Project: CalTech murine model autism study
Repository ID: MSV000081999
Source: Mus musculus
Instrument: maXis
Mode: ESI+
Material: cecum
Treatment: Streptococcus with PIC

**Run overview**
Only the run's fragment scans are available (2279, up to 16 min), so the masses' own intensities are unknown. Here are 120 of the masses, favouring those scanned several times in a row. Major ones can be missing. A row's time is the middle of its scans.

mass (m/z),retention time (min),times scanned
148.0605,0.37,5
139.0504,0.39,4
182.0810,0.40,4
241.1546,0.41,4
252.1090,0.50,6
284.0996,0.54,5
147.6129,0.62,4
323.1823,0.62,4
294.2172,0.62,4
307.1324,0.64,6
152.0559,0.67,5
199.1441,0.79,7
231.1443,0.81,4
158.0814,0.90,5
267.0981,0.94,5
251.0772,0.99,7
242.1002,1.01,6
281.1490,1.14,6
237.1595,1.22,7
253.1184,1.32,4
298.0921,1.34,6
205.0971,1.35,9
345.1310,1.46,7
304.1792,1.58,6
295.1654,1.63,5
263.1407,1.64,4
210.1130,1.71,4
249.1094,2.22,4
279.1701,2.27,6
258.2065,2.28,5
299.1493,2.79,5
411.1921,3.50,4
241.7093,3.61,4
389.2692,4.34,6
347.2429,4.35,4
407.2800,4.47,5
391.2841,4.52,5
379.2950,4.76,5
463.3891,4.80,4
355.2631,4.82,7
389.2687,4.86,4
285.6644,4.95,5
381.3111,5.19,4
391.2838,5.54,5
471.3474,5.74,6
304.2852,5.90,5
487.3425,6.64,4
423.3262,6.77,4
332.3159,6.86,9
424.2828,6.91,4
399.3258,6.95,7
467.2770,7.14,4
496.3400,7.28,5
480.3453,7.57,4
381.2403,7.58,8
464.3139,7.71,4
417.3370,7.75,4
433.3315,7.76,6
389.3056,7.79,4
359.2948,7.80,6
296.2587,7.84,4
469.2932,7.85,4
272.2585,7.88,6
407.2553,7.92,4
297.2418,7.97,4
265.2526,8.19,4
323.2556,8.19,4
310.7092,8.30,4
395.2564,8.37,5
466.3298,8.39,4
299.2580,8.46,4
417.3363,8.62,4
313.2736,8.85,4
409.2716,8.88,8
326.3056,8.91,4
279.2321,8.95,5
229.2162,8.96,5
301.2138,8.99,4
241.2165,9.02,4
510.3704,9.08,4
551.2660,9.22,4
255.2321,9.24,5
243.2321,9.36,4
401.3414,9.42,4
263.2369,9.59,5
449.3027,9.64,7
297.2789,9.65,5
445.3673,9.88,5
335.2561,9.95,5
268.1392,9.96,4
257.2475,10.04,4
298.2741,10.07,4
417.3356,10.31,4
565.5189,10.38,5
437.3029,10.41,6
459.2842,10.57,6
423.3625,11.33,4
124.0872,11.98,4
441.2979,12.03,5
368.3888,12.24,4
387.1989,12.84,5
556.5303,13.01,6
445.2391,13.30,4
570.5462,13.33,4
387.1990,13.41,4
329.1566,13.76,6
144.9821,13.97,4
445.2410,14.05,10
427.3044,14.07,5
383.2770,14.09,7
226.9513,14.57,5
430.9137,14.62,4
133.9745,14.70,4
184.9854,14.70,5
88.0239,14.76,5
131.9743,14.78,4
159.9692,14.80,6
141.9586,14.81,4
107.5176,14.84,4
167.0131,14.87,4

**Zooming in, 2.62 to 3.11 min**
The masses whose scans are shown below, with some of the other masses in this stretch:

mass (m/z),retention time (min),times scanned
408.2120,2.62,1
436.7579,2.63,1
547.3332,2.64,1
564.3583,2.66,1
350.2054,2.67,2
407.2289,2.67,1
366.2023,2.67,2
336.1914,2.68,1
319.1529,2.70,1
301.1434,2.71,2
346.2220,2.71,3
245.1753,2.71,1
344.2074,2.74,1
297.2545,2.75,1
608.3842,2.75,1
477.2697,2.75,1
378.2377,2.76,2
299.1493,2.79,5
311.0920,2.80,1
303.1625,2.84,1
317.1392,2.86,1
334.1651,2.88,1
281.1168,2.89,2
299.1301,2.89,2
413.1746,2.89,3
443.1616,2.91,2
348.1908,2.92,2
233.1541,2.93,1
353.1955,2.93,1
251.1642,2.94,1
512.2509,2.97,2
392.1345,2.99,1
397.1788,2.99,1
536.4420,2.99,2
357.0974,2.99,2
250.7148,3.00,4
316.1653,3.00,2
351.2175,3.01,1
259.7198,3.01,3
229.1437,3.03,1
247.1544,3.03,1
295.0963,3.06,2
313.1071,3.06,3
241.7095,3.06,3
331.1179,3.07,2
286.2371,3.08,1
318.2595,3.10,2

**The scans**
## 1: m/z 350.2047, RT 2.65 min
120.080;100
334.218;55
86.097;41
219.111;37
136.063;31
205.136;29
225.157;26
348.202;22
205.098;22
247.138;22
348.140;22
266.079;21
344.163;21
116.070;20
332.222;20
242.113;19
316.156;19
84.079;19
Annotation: Composition C18H28N3O4+; not identified further. This scan alone may not settle the call.

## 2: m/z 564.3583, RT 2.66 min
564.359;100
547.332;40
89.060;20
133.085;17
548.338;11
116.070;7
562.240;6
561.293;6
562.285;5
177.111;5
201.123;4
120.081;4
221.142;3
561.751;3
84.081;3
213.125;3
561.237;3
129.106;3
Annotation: [M+NH4]+ of C24H50O13, probably dodecaethylene glycol, OCCOCCOCCOCCOCCOCCOCCOCCOCCOCCOCCOCCO. Confidence 0.83. Class: Organooxygen compounds.
Fragment ions:
89.060: C4H9O2+ (piece *CCOCCO)
133.085: C6H13O3+ (piece *CCOCCOCCO)
177.111: C8H17O4+ (piece *CCOCCOCCOCCO)
547.332: C24H51O13+
564.359: C24H54NO13+ (precursor)
Chance of each structure for C24H50O13 [M+NH4]+:
dodecaethylene glycol, OCCOCCOCCOCCOCCOCCOCCOCCOCCOCCOCCOCCO, p=83%
not listed, p=17%

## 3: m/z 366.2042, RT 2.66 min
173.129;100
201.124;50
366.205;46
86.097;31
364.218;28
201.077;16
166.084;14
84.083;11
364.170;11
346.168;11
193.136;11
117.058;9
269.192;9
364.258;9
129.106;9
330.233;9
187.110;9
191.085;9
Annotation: C18H28N3O5+; most likely C18H27N3O5 as [M+H]+. No structure assigned. This scan alone may not settle the call. Confidence 0.75.
Fragment ions:
86.097: C5H12N+
173.129: C8H17N2O2+
191.085: C15H11+
201.077: C9H13O5+
201.124: C9H17N2O3+
366.205: C18H28N3O5+ (precursor)
Chance of each structure for C18H27N3O5 [M+H]+:
Ser-Ile-Phe, CCC(C)C(NC(=O)C(N)CO)C(=O)NC(Cc1ccccc1)C(=O)O, p=12%
Ser-Leu-Phe, CC(C)CC(NC(=O)C(N)CO)C(=O)NC(Cc1ccccc1)C(=O)O, p=10%
CC(C)CC(NC(=O)C(O)CN)C(=O)NC(Cc1ccccc1)C(=O)O, p=6%
Leu-Ser-Phe, CC(C)CC(N)C(=O)NC(CO)C(=O)NC(Cc1ccccc1)C(=O)O, p=6%
Thr-Val-Phe, CC(C)C(NC(=O)C(N)C(C)O)C(=O)NC(Cc1ccccc1)C(=O)O, p=5%
not listed, p=61%

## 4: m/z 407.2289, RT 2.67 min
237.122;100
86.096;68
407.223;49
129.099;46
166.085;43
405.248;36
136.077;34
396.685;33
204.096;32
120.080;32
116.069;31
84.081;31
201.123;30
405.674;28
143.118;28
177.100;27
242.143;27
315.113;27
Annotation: Best ion formula, uncertain: C20H31N4O5+. This ion alone may not settle the call. Confidence 0.54.
Fragment ions:
84.081: C5H10N+
86.096: C5H12N+
120.080: C8H10N+
136.077: C8H10NO+
143.118: C7H15N2O+
201.123: C9H17N2O3+
204.096: C7H14N3O4+
237.122: C12H17N2O3+

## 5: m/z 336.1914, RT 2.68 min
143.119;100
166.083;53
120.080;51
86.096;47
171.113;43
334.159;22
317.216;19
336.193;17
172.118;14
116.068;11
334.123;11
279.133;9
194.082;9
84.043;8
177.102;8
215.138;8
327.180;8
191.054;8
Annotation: C17H26N3O4+; most likely C17H25N3O4 as [M+H]+. No structure assigned. Confidence 0.91.
Fragment ions:
84.043: C4H6NO+
86.096: C5H12N+
120.080: C8H10N+
143.119: C7H15N2O+
166.083: C4H12N3O4+
171.113: C8H15N2O2+
177.102: C10H13N2O+
194.082: C10H12NO3+
215.138: C10H19N2O3+
279.133: C14H19N2O4+
336.193: C17H26N3O4+ (precursor)
Chance of each structure for C17H25N3O4 [M+H]+:
Gly-Leu-Phe, CC(C)CC(NC(=O)CN)C(=O)NC(Cc1ccccc1)C(=O)O, p=30%
Leu-Gly-Phe, CC(C)CC(N)C(=O)NCC(=O)NC(Cc1ccccc1)C(=O)O, p=9%
Gly-Ile-Phe, CCC(C)C(NC(=O)CN)C(=O)NC(Cc1ccccc1)C(=O)O, p=8%
Val-Ala-Phe, CC(NC(=O)C(N)C(C)C)C(=O)NC(Cc1ccccc1)C(=O)O, p=5%
Ile-Gly-Phe, CCC(C)C(N)C(=O)NCC(=O)NC(Cc1ccccc1)C(=O)O, p=3%
not listed, p=45%

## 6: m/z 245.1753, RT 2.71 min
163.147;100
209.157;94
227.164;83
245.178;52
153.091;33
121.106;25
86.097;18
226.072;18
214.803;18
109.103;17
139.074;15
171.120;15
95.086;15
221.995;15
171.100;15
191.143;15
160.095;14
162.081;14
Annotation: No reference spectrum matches. No formula scored well. Precursor loses H2O to 227.164, 3 H2O to 191.143. Low-mass fragments fit 95.086 C7H11+, 86.097 C5H12N+. Commonly read as 86.097 (leucine or isoleucine immonium), though other structures fit.

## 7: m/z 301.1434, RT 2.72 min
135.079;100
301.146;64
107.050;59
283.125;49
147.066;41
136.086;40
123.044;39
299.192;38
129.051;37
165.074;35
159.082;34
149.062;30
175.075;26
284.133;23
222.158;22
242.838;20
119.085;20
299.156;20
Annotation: C18H21O4+; most likely C18H20O4 as [M+H]+. No structure assigned. Much of the strong signal is not assigned to this ion.

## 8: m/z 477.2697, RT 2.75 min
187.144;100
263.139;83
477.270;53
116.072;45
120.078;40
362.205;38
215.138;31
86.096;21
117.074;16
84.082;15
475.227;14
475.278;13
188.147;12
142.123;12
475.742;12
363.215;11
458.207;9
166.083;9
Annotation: C24H37N4O6+; most likely C24H36N4O6 as [M+H]+. No structure assigned. Confidence 0.95. Class: Polypeptides.
Fragment ions:
84.082: C5H10N+
86.096: C5H12N+
116.072: C5H10NO2+
142.123: C8H16NO+
187.144: C9H19N2O2+
215.138: C10H19N2O3+
263.139: C14H19N2O3+
362.205: C19H28N3O4+
363.215: C21H31O5+
477.270: C24H37N4O6+ (precursor)
Chance of each structure for C24H36N4O6 [M+H]+:
CCC(C)C(NC(=O)C(N)C(C)O)C(=O)NC(Cc1ccccc1)C(=O)N1CCCC1C(=O)O (in silico), p=11%
CC(C)CC(NC(=O)C(N)C(C)O)C(=O)NC(Cc1ccccc1)C(=O)N1CCCC1C(=O)O (in silico), p=6%
not listed, p=83%

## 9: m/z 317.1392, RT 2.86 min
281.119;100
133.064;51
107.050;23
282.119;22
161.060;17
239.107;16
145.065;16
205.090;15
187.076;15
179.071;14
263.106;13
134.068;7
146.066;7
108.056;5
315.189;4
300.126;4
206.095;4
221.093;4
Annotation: C18H21O5+; most likely C18H20O5 as [M+H]+. No structure assigned. Confidence 0.97.
Fragment ions:
107.050: C7H7O+
133.064: C9H9O+
145.065: C10H9O+
161.060: C10H9O2+
179.071: C10H11O3+
187.076: C12H11O2+
239.107: C16H15O2+
263.106: C18H15O2+
281.119: C18H17O3+

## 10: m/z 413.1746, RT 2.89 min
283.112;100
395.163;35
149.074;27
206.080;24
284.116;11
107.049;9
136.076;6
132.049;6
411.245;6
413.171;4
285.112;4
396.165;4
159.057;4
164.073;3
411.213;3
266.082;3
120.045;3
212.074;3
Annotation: C19H29N2O6S+; most likely C19H28N2O6S as [M+H]+. No structure assigned. Confidence 0.96.
Fragment ions:
107.049: C7H7O+
132.049: C5H10NOS+
136.076: C8H10NO+
149.074: C5H13N2OS+
206.080: C11H12NO3+
283.112: C13H19N2O3S+
395.163: C19H27N2O5S+
413.171: C19H29N2O6S+ (precursor)
Chance of each structure for C19H28N2O6S [M+H]+:
CC(C)(CO)C(O)C(=O)NCCC(=O)NCCSC(=O)Cc1ccc(O)cc1 (in silico), p=19%
not listed, p=81%

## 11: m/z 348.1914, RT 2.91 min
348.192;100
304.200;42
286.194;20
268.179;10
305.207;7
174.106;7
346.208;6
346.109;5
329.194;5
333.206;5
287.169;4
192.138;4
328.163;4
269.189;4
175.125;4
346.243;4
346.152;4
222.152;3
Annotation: C18H26N3O4+; most likely C18H25N3O4 as [M+H]+. No structure assigned. This scan alone may not settle the call. Confidence 0.72.
Fragment ions:
192.138: C12H18NO+
268.179: C17H22N3+
286.194: C17H24N3O+
304.200: C17H26N3O2+
348.192: C18H26N3O4+ (precursor)

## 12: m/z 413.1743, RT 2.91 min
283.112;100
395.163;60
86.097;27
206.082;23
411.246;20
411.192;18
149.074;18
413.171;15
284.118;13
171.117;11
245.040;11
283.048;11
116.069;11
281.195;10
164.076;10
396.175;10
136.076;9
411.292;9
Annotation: C19H29N2O6S+; most likely C19H28N2O6S as [M+H]+. No structure assigned. This scan alone may not settle the call. Confidence 0.91.
Fragment ions:
86.097: C5H12N+
136.076: C8H10NO+
149.074: C5H13N2OS+
171.117: C13H15+
206.082: C11H12NO3+
283.112: C13H19N2O3S+
395.163: C19H27N2O5S+
413.171: C19H29N2O6S+ (precursor)
Chance of each structure for C19H28N2O6S [M+H]+:
CC(C)(CO)C(O)C(=O)NCCC(=O)NCCSC(=O)Cc1ccc(O)cc1 (in silico), p=17%
not listed, p=83%

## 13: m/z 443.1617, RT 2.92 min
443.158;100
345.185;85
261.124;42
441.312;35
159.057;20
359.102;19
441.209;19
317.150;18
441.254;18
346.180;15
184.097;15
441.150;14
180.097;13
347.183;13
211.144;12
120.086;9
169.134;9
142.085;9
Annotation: C16H32N2O8PS+; most likely C16H31N2O8PS as [M+H]+. No structure assigned. Confidence 0.80. Class: Carboxylic acids and derivatives. This scan alone may not settle the call.
Fragment ions:
169.134: C9H17N2O+
184.097: C9H14NO3+
211.144: C11H19N2O2+
345.185: C16H29N2O4S+
346.180: C16H29NO5P+
359.102: C11H24N2O7PS+
443.158: C16H32N2O8PS+ (precursor)
Chance of each structure for C16H31N2O8PS [M+H]+:
CCCCC(=O)SCCNC(=O)CCNC(=O)C(O)C(C)(C)COP(=O)(O)O (in silico), p=9%
CC(C)CC(=O)SCCNC(=O)CCNC(=O)C(O)C(C)(C)COP(=O)(O)O (in silico), p=4%
not listed, p=87%

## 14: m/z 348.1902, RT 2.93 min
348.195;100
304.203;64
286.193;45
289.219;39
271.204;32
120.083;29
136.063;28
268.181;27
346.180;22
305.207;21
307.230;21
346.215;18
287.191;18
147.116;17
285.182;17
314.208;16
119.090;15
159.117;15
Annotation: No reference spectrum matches. No formula scored well. Low-mass fragments fit 159.117 C12H15+.

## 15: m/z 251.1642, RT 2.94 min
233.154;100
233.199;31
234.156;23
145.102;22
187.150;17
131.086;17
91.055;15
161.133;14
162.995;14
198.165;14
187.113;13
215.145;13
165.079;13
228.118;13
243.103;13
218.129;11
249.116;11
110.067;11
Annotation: Composition C15H23O3+; not identified further. Confidence 0.99.
Fragment ions:
91.055: C7H7+
131.086: C10H11+
145.102: C11H13+
161.133: C12H17+
187.150: C14H19+
233.154: C15H21O2+

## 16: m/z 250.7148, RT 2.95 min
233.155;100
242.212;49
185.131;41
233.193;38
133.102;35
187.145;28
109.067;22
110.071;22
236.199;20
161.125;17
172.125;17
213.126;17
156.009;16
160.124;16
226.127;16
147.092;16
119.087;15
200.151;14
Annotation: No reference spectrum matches. No formula scored well.

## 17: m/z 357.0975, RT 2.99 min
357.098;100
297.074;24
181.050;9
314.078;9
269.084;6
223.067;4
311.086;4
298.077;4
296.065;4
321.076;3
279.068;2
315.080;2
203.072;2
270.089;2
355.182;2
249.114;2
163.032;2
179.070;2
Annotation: Best ion formula, uncertain: C19H17O7+. Confidence 0.84.
Fragment ions:
179.070: C10H11O3+
181.050: C9H9O4+
203.072: C12H11O3+
297.074: C17H13O5+
321.076: C19H13O5+
357.098: C19H17O7+ (precursor)

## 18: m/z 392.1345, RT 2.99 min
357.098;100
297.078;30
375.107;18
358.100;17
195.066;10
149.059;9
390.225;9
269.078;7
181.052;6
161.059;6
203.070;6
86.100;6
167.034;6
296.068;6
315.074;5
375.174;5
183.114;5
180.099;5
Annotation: C19H22NO8+; most likely C19H18O8 as [M+NH4]+. No structure assigned. Confidence 0.87.
Fragment ions:
149.059: C9H9O2+
161.059: C10H9O2+
167.034: C8H7O4+
195.066: C10H11O4+
203.070: C12H11O3+
297.078: C17H13O5+
357.098: C19H17O7+
375.107: C19H19O8+

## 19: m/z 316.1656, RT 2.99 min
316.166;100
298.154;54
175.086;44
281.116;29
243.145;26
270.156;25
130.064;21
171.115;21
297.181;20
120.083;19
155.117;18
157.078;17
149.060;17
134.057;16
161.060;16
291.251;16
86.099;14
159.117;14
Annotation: Tentatively CC(C)CC1NC(=O)C2CC3(O)c4ccccc4NC3N2C1=O or a related isomer (C17H21N3O3, [M+H]+).

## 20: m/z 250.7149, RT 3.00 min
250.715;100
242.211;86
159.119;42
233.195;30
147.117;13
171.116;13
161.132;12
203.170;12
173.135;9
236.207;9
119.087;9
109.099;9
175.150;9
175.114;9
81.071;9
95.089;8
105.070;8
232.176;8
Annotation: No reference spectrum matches. No formula scored well.

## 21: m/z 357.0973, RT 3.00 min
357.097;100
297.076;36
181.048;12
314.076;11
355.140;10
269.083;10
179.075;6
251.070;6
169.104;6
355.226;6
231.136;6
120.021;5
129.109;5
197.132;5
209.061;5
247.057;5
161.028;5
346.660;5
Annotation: Comes out with scan 18, and together they fit one molecule, C19H18O8, as [M+NH4]+ there and [M+H-H2O]+ here. The ion is then C19H17O7+.

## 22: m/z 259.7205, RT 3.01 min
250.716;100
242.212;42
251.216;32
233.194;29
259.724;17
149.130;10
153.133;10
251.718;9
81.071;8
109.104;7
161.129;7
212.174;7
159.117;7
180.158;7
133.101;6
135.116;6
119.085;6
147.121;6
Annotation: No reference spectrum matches. No formula scored well.

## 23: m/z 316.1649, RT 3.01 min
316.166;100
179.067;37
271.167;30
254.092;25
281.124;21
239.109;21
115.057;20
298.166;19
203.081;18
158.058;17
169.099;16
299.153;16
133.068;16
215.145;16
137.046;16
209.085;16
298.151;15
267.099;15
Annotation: Best ion formula, uncertain: C17H22N3O3+.

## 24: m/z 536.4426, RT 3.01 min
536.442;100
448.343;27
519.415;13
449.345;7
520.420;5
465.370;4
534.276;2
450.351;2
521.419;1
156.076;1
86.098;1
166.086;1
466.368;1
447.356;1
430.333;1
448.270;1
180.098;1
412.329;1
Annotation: C31H58N3O4+; most likely C31H57N3O4 as [M+H]+. No structure assigned. Confidence 0.87. Class: Steroids and steroid derivatives.
Fragment ions:
156.076: C6H10N3O2+
448.343: C27H46NO4+
465.370: C27H49N2O4+
519.415: C31H55N2O4+
536.442: C31H58N3O4+ (precursor)
Chance of each structure for C31H57N3O4 [M+H]+:
CC(CCC(=O)NCCCNCCCCN)C1CCC2C3C(O)C(O)C4CC(O)CCC4(C)C3CCC12C (in silico), p=13%
Spermidine-CA, CC(CCC(=O)NCCCNCCCCN)C1CCC2C3C(O)CC4CC(O)CCC4(C)C3CC(O)C12C (in silico), p=3%
not listed, p=84%

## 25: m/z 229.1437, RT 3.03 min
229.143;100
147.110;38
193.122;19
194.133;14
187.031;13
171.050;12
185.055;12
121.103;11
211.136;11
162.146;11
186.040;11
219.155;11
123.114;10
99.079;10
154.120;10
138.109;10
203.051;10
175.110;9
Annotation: Best ion formula, uncertain: C12H21O4+.

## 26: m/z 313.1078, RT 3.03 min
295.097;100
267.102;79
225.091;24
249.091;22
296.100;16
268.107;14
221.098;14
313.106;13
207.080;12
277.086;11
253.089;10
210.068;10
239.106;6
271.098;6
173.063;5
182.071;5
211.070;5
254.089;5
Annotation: Composition C18H17O5+; not identified further. Confidence 1.00.
Fragment ions:
207.080: C15H11O+
225.091: C15H13O2+
239.106: C16H15O2+
249.091: C17H13O2+
267.102: C17H15O3+
271.098: C16H15O4+
277.086: C18H13O3+
295.097: C18H15O4+
313.106: C18H17O5+ (precursor)

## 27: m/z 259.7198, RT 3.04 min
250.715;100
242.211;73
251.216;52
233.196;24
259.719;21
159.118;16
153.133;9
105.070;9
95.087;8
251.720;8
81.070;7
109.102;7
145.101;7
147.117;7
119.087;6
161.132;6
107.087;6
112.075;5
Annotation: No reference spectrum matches. No formula scored well.

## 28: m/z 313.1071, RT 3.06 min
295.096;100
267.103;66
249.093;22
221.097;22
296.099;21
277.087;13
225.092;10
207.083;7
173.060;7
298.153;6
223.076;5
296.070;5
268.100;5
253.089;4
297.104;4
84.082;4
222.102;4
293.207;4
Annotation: C18H17O5+; most likely C18H16O5 as [M+H]+. No structure assigned. Confidence 0.85.
Fragment ions:
173.060: C11H9O2+
221.097: C16H13O+
223.076: C15H11O2+
225.092: C15H13O2+
249.093: C17H13O2+
267.103: C17H15O3+
277.087: C18H13O3+
295.096: C18H15O4+

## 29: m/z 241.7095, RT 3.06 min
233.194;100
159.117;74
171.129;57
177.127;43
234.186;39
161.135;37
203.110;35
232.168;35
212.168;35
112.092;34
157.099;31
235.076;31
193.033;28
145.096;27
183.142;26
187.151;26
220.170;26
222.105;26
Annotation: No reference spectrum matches. No formula scored well.

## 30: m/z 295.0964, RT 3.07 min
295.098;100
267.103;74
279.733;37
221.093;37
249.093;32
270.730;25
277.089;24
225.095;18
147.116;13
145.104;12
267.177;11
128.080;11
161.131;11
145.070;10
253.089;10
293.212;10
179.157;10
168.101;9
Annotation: Elutes with scan 28, and the two masses fit one molecule, C18H16O5, as [M+H]+ there and [M+H-H2O]+ here. The ion is then C18H15O4+.

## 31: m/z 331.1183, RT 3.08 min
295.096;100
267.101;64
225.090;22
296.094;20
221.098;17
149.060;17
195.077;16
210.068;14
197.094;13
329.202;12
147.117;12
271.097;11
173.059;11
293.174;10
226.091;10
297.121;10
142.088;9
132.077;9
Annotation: C18H19O6+; most likely C18H18O6 as [M+H]+. No structure assigned. Confidence 0.77.
Fragment ions:
147.117: C11H15+
149.060: C9H9O2+
173.059: C11H9O2+
221.098: C16H13O+
225.090: C15H13O2+
267.101: C17H15O3+
271.097: C16H15O4+
295.096: C18H15O4+

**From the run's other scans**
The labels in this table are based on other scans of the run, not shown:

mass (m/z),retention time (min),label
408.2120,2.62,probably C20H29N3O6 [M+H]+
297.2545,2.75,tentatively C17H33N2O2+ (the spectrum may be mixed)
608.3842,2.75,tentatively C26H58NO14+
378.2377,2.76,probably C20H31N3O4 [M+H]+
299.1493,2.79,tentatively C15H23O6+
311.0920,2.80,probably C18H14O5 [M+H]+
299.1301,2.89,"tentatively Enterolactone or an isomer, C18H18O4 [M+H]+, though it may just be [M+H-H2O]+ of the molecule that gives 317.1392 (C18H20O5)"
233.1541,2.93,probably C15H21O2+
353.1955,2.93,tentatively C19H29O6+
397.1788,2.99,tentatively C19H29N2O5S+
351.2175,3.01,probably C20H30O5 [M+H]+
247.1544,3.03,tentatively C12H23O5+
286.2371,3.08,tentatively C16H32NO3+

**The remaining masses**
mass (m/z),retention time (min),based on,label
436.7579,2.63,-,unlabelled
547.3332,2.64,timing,"probably [M+H]+ of the molecule that gives 564.3583 (likely dodecaethylene glycol), usually a lab contaminant"
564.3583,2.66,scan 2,"likely dodecaethylene glycol, C24H50O13 [M+NH4]+, usually a lab contaminant"
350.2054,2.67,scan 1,probably C18H28N3O4+
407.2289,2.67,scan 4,tentatively C20H31N4O5+
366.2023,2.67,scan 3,probably C18H27N3O5 [M+H]+
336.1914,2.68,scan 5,probably C17H25N3O4 [M+H]+
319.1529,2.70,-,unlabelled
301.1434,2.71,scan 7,probably C18H20O4 [M+H]+ (the spectrum may be mixed)
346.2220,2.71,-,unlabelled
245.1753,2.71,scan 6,unlabelled
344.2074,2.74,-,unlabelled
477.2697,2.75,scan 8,probably C24H36N4O6 [M+H]+
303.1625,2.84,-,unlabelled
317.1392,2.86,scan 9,probably C18H20O5 [M+H]+
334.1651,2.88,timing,probably [M+NH4]+ of the molecule that gives 317.1392 (C18H20O5)
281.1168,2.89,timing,probably [M+H-2H2O]+ of the molecule that gives 317.1392 (C18H20O5)
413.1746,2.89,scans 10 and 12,probably C19H28N2O6S [M+H]+
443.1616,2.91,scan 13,probably C16H31N2O8PS [M+H]+
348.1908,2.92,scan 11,probably C18H25N3O4 [M+H]+
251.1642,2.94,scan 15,C15H23O3+
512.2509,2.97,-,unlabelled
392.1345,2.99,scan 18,probably C19H18O8 [M+NH4]+
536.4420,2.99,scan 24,probably C31H57N3O4 [M+H]+
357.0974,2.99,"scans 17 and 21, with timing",probably [M+H-H2O]+ of the molecule that gives 392.1345 (C19H18O8)
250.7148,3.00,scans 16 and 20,unlabelled
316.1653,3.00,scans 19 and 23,"tentatively CC(C)CC1NC(=O)C2CC3(O)c4ccccc4NC3N2C1=O or an isomer, C17H21N3O3 [M+H]+"
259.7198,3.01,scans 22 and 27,unlabelled
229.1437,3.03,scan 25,tentatively C12H21O4+
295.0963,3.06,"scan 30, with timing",probably [M+H-2H2O]+ of the molecule that gives 331.1179 (C18H18O6)
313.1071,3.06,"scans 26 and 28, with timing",probably [M+H-H2O]+ of the molecule that gives 331.1179 (C18H18O6)
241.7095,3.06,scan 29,unlabelled
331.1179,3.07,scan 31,probably C18H18O6 [M+H]+
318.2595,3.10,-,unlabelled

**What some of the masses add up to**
- At 2.66 min, 2 masses probably come from one molecule, likely dodecaethylene glycol (C24H50O13), usually a lab contaminant: 564.3583 [M+NH4]+ and 547.3332 [M+H]+.
- At 2.86 min, 3 masses probably come from one molecule, C18H20O5: 317.1392 [M+H]+, 334.1651 [M+NH4]+ and 281.1168 [M+H-2H2O]+.
- At 2.99 min, 2 masses probably come from one molecule, C19H18O8: 392.1345 [M+NH4]+ and 357.0974 [M+H-H2O]+.
- At 3.07 min, 3 masses probably come from one molecule, C18H18O6: 331.1179 [M+H]+, 313.1071 [M+H-H2O]+ and 295.0963 [M+H-2H2O]+.